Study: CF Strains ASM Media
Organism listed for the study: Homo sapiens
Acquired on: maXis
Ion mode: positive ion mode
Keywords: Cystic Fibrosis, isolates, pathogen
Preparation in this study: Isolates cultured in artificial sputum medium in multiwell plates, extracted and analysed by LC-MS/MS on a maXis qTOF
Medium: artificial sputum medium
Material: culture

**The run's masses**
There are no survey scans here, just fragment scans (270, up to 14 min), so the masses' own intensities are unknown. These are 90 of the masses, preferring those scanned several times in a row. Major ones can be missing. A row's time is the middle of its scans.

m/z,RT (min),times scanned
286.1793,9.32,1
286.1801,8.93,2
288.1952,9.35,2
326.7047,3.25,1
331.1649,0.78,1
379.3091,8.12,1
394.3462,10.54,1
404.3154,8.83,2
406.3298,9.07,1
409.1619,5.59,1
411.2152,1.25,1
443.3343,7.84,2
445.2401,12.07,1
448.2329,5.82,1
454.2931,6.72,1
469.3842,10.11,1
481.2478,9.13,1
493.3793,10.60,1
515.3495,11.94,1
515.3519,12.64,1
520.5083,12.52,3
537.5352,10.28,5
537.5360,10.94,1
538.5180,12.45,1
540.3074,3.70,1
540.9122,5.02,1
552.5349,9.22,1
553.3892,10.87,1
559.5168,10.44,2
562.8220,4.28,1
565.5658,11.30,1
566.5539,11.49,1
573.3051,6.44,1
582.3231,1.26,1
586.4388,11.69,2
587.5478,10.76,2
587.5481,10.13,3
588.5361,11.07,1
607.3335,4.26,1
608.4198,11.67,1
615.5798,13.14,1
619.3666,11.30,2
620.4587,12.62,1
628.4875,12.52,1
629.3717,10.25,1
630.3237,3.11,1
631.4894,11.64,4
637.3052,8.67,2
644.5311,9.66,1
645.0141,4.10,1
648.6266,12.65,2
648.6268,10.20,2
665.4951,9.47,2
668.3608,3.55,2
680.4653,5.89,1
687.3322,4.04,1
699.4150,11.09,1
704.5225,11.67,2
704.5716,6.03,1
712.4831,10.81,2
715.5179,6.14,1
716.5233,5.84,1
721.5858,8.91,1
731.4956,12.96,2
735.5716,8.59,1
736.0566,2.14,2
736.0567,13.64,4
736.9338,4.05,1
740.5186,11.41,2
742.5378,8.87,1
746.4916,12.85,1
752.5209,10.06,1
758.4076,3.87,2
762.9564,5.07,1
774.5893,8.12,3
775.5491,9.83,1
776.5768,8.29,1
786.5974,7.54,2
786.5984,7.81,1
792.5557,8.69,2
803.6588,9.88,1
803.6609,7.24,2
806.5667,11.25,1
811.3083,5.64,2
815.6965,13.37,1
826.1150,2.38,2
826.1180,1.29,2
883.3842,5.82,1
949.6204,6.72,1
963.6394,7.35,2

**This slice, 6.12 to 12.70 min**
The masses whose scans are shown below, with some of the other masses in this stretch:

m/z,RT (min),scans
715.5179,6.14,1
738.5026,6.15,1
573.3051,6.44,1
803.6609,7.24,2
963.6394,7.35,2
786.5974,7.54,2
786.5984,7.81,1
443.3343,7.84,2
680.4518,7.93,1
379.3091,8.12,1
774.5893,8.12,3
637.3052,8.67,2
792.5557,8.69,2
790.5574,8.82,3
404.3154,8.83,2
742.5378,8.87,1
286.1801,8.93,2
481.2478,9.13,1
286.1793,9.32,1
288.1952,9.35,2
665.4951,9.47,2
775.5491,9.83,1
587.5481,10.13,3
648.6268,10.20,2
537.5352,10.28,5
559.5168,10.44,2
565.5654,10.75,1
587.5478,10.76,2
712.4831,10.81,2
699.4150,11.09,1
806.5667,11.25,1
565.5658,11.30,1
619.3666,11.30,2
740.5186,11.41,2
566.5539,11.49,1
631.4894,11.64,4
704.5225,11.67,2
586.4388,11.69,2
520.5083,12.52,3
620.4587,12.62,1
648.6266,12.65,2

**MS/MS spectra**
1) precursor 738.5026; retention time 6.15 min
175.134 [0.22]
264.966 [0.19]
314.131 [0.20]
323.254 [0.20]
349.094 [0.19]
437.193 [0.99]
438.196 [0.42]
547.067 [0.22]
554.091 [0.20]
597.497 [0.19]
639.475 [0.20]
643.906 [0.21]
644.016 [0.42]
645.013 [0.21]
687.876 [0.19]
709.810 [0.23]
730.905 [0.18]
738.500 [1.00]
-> Best ion formula, uncertain: C41H73NO8P+. This scan alone may not settle the call.

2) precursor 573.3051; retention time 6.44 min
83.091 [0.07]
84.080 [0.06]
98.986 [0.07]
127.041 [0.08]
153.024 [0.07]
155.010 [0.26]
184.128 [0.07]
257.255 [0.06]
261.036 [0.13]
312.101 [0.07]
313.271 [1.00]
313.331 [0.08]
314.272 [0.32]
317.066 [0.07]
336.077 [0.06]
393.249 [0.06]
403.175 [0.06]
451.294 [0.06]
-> Best ion formula, uncertain: C25H50O12P+. This scan alone may not settle the call.

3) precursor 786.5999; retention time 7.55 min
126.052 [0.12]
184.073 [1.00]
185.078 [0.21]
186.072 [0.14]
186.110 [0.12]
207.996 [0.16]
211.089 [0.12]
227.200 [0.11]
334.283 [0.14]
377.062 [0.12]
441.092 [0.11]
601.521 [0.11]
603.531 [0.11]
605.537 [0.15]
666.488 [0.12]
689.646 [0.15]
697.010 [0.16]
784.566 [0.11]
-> Fragments are those of a phosphatidylcholine. Mass fits PC 36:2, C44H84NO8P, as [M+H]+.
Peak assignments: 601.521: C39H69O4+; 227.200: C14H27O2+; 184.073: C5H15NO4P+

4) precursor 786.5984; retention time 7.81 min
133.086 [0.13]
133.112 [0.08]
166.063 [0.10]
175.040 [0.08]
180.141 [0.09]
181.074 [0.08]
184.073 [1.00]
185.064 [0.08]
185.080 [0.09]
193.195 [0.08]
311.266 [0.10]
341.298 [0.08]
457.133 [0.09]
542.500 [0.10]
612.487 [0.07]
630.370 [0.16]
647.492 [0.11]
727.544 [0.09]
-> Fragments are those of a phosphatidylcholine. Mass fits PC 36:2, C44H84NO8P, as [M+H]+.
Peak assignments: 193.195: C14H25+; 184.073: C5H15NO4P+; 175.040: C10H7O3+; 166.063: C5H13NO3P+

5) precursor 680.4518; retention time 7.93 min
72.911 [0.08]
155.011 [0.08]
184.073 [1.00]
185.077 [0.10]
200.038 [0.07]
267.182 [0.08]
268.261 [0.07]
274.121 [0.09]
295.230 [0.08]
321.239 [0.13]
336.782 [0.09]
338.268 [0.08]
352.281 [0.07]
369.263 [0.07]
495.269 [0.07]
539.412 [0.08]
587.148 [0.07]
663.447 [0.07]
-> A weak lead: PC 26:1;O2, C34H66NO10P, [M+H]+.
Peak assignments: 495.269: C23H44O9P+; 369.263: C21H37O5+; 338.268: C20H36NO3+; 268.261: C17H34NO+; 267.182: C12H27O6+; 184.073: C5H15NO4P+; 155.011: C3H8O5P+

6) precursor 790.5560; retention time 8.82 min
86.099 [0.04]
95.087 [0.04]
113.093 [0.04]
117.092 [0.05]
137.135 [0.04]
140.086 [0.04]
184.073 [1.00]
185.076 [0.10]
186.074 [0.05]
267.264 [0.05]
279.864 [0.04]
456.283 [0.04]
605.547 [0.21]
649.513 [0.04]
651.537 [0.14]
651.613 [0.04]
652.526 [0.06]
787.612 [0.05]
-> Best ion formula, uncertain: C42H81NO10P+.
Peak assignments: 652.526: C35H75NO7P+; 649.513: C36H74O7P+; 184.073: C5H15NO4P+; 117.092: C6H13O2+

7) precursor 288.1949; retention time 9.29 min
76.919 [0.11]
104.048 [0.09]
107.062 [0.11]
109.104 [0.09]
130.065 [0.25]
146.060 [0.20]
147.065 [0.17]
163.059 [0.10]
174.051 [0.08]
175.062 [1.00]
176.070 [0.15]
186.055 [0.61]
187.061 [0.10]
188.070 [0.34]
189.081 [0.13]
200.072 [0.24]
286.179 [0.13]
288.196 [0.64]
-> The ion is C18H26NO2+. Likely class: Quinolines and derivatives.
Peak assignments: 288.196: precursor; 188.070: C11H10NO2+; 176.070: C10H10NO2+; 146.060: C9H8NO+; 130.065: C9H8N+

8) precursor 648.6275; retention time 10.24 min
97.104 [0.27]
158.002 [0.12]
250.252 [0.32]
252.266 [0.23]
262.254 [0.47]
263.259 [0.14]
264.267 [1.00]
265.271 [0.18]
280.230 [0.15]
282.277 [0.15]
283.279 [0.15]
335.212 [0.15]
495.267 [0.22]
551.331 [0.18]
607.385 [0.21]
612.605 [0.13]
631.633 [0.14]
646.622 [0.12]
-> Fragments are those of a ceramide. Mass fits Cer 42:2;O2, C42H81NO3, as [M+H]+.
Peak assignments: 612.605: C42H78NO+; 264.267: C18H34N+; 262.254: C18H32N+; 250.252: C17H32N+

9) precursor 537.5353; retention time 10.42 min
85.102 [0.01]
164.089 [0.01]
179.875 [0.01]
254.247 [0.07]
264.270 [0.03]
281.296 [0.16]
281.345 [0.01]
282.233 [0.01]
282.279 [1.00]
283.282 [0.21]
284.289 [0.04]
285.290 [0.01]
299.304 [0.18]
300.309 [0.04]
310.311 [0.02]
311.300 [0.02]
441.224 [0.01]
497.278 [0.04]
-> Tentatively N-[2-(hexadecanoylamino)ethyl]hexadecanamide, CCCCCCCCCCCCCCCC(=O)NCCNC(=O)CCCCCCCCCCCCCCC or a related isomer (C34H68N2O2, [M+H]+).
Peak assignments: 299.304: C18H39N2O+; 282.279: C18H36NO+; 281.296: C18H37N2+; 254.247: C16H32NO+

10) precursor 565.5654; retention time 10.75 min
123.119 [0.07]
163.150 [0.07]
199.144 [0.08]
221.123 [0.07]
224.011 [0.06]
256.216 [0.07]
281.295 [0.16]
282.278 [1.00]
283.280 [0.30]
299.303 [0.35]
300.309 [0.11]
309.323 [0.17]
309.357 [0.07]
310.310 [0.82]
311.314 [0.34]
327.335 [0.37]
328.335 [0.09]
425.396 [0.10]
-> Likely N-[2-(hexadecanoylamino)ethyl]octadecanamide, CCCCCCCCCCCCCCCCCC(=O)NCCNC(=O)CCCCCCCCCCCCCCC or a close isomer (C36H72N2O2, [M+H]+). Likely class: Fatty Acyls. This scan alone may not settle the call.
Peak assignments: 327.335: C20H43N2O+; 310.310: C20H40NO+; 282.278: C18H36NO+; 281.295: C18H37N2+; 199.144: C10H19N2O2+

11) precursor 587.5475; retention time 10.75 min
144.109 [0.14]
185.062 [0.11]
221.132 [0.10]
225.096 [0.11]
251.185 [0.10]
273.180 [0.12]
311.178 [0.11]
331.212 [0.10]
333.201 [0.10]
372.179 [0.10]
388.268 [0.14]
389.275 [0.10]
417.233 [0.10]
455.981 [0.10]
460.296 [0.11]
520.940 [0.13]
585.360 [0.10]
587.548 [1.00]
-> Appears at about the same time as scan 10, and the two masses fit one molecule, C36H72N2O2, as [M+H]+ there and [M+Na]+ here. That would make the ion C36H72N2NaO2+.

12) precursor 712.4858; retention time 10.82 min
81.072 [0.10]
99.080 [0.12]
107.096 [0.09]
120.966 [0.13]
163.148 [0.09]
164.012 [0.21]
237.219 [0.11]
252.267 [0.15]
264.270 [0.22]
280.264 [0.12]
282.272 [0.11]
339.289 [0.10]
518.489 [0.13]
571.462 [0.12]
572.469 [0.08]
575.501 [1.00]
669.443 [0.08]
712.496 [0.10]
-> A weak lead: PE 34:4, C39H70NO8P, [M+H]+. This scan alone may not settle the call.
Peak assignments: 712.496: precursor; 575.501: C37H67O4+; 572.469: C36H62NO4+; 339.289: C21H39O3+; 280.264: C18H34NO+; 264.270: C18H34N+; 252.267: C17H34N+; 163.148: C12H19+; 99.080: C6H11O+

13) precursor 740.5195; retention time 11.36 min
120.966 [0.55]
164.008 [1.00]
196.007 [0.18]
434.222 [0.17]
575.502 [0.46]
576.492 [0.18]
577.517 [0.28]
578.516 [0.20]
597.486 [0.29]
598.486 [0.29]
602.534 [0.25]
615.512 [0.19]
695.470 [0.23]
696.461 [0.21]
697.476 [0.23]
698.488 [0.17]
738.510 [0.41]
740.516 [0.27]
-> A weak lead: PE 34:1, C39H76NO8P, [M+Na]+.
Peak assignments: 740.516: precursor; 697.476: C37H71NaO8P+; 696.461: C36H68NNaO8P+; 164.008: C2H8NNaO4P+

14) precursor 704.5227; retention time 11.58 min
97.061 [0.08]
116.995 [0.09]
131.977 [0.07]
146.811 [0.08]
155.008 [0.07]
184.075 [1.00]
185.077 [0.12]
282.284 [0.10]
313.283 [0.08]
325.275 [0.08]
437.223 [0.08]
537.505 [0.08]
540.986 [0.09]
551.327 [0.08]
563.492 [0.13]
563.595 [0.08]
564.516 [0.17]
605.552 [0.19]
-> PC 30:1, C38H74NO8P, [M+H]+; phosphatidylcholine by its class-specific fragments.
Peak assignments: 564.516: C32H71NO4P+; 325.275: C20H37O3+

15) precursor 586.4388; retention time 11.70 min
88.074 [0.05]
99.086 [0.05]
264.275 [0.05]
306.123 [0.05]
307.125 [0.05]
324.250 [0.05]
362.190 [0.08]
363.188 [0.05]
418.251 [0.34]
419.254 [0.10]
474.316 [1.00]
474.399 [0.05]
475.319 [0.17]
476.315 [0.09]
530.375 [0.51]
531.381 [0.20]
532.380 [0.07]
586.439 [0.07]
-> Best ion formula, uncertain: C38H56N3O2+. This scan alone may not settle the call.

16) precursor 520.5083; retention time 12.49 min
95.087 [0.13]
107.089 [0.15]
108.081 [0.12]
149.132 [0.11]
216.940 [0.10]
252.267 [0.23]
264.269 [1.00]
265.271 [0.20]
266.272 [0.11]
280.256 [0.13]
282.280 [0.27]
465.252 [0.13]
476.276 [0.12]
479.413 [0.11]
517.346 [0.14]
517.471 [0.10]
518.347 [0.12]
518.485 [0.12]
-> Lipid: Cer 18:1;O2/16:0 (C34H67NO3, [M+H-H2O]+). Double-bond positions are not determined.
Peak assignments: 282.280: C18H36NO+; 264.269: C18H34N+; 252.267: C17H34N+; 149.132: C11H17+; 108.081: C7H10N+; 95.087: C7H11+

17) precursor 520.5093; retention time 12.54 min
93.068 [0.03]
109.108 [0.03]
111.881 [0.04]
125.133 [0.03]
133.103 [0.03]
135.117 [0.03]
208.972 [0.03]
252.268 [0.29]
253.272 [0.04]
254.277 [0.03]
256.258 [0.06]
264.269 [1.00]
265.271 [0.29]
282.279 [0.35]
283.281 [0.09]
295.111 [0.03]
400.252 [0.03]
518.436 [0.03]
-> Level 3: Cer 18:1;O2/16:0 | C34H67NO3 | [M+H-H2O]+.
Peak assignments: 282.279: C18H36NO+; 264.269: C18H34N+; 252.268: C17H34N+

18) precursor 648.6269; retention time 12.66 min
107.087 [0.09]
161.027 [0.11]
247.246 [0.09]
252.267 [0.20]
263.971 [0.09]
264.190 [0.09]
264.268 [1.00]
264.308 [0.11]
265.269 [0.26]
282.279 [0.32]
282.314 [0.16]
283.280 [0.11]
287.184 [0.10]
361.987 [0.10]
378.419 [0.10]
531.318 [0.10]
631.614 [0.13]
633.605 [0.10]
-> The fragments point to ceramide: Cer 18:1;O2/24:1, C42H81NO3, [M+H]+.
Peak assignments: 282.314: C19H40N+; 282.279: C18H36NO+; 264.268: C18H34N+; 252.267: C17H34N+; 107.087: C8H11+

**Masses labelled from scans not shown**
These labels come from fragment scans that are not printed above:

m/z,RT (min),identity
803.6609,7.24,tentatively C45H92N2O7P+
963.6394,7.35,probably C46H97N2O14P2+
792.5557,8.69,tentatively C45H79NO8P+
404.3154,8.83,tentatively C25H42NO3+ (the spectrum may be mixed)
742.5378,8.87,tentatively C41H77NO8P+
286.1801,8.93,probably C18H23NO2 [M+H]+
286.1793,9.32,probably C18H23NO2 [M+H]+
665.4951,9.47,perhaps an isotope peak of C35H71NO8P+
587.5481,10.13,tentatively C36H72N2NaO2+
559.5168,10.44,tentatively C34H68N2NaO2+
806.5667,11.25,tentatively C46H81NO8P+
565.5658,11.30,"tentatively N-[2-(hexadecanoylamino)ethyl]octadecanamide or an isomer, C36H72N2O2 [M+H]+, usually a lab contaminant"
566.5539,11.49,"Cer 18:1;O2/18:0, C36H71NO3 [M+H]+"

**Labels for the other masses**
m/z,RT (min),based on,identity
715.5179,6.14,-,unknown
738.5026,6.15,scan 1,tentatively C41H73NO8P+
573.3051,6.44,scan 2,tentatively C25H50O12P+
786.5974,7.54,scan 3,"PC 36:2, C44H84NO8P [M+H]+"
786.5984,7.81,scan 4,"PC 36:2, C44H84NO8P [M+H]+"
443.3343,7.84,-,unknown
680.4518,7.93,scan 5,"tentatively PC 26:1;O2, C34H66NO10P [M+H]+"
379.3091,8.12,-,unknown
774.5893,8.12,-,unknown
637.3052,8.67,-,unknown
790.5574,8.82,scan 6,tentatively C42H81NO10P+
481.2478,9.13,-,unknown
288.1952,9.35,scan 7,C18H26NO2+
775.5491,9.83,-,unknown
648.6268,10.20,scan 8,"Cer 42:2;O2, C42H81NO3 [M+H]+"
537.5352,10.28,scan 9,"tentatively N-[2-(hexadecanoylamino)ethyl]hexadecanamide or an isomer, C34H68N2O2 [M+H]+, usually a lab contaminant"
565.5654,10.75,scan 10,"likely N-[2-(hexadecanoylamino)ethyl]octadecanamide or an isomer, C36H72N2O2 [M+H]+, usually a lab contaminant"
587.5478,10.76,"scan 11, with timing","probably [M+Na]+ of the molecule that gives 565.5654 (likely N-[2-(hexadecanoylamino)ethyl]octadecanamide or an isomer), usually a lab contaminant"
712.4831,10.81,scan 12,"tentatively PE 34:4, C39H70NO8P [M+H]+"
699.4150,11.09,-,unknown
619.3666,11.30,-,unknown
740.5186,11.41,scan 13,"tentatively PE 34:1, C39H76NO8P [M+Na]+"
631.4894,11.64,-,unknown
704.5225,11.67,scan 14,"PC 30:1, C38H74NO8P [M+H]+"
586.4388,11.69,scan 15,tentatively C38H56N3O2+
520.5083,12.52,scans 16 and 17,"Cer 18:1;O2/16:0, C34H67NO3 [M+H-H2O]+"
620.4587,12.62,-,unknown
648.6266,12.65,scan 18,"Cer 18:1;O2/24:1, C42H81NO3 [M+H]+"

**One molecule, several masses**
- At 10.75 min, 2 masses probably come from one molecule, likely N-[2-(hexadecanoylamino)ethyl]octadecanamide or an isomer (C36H72N2O2), usually a lab contaminant: 565.5654 [M+H]+ and 587.5478 [M+Na]+.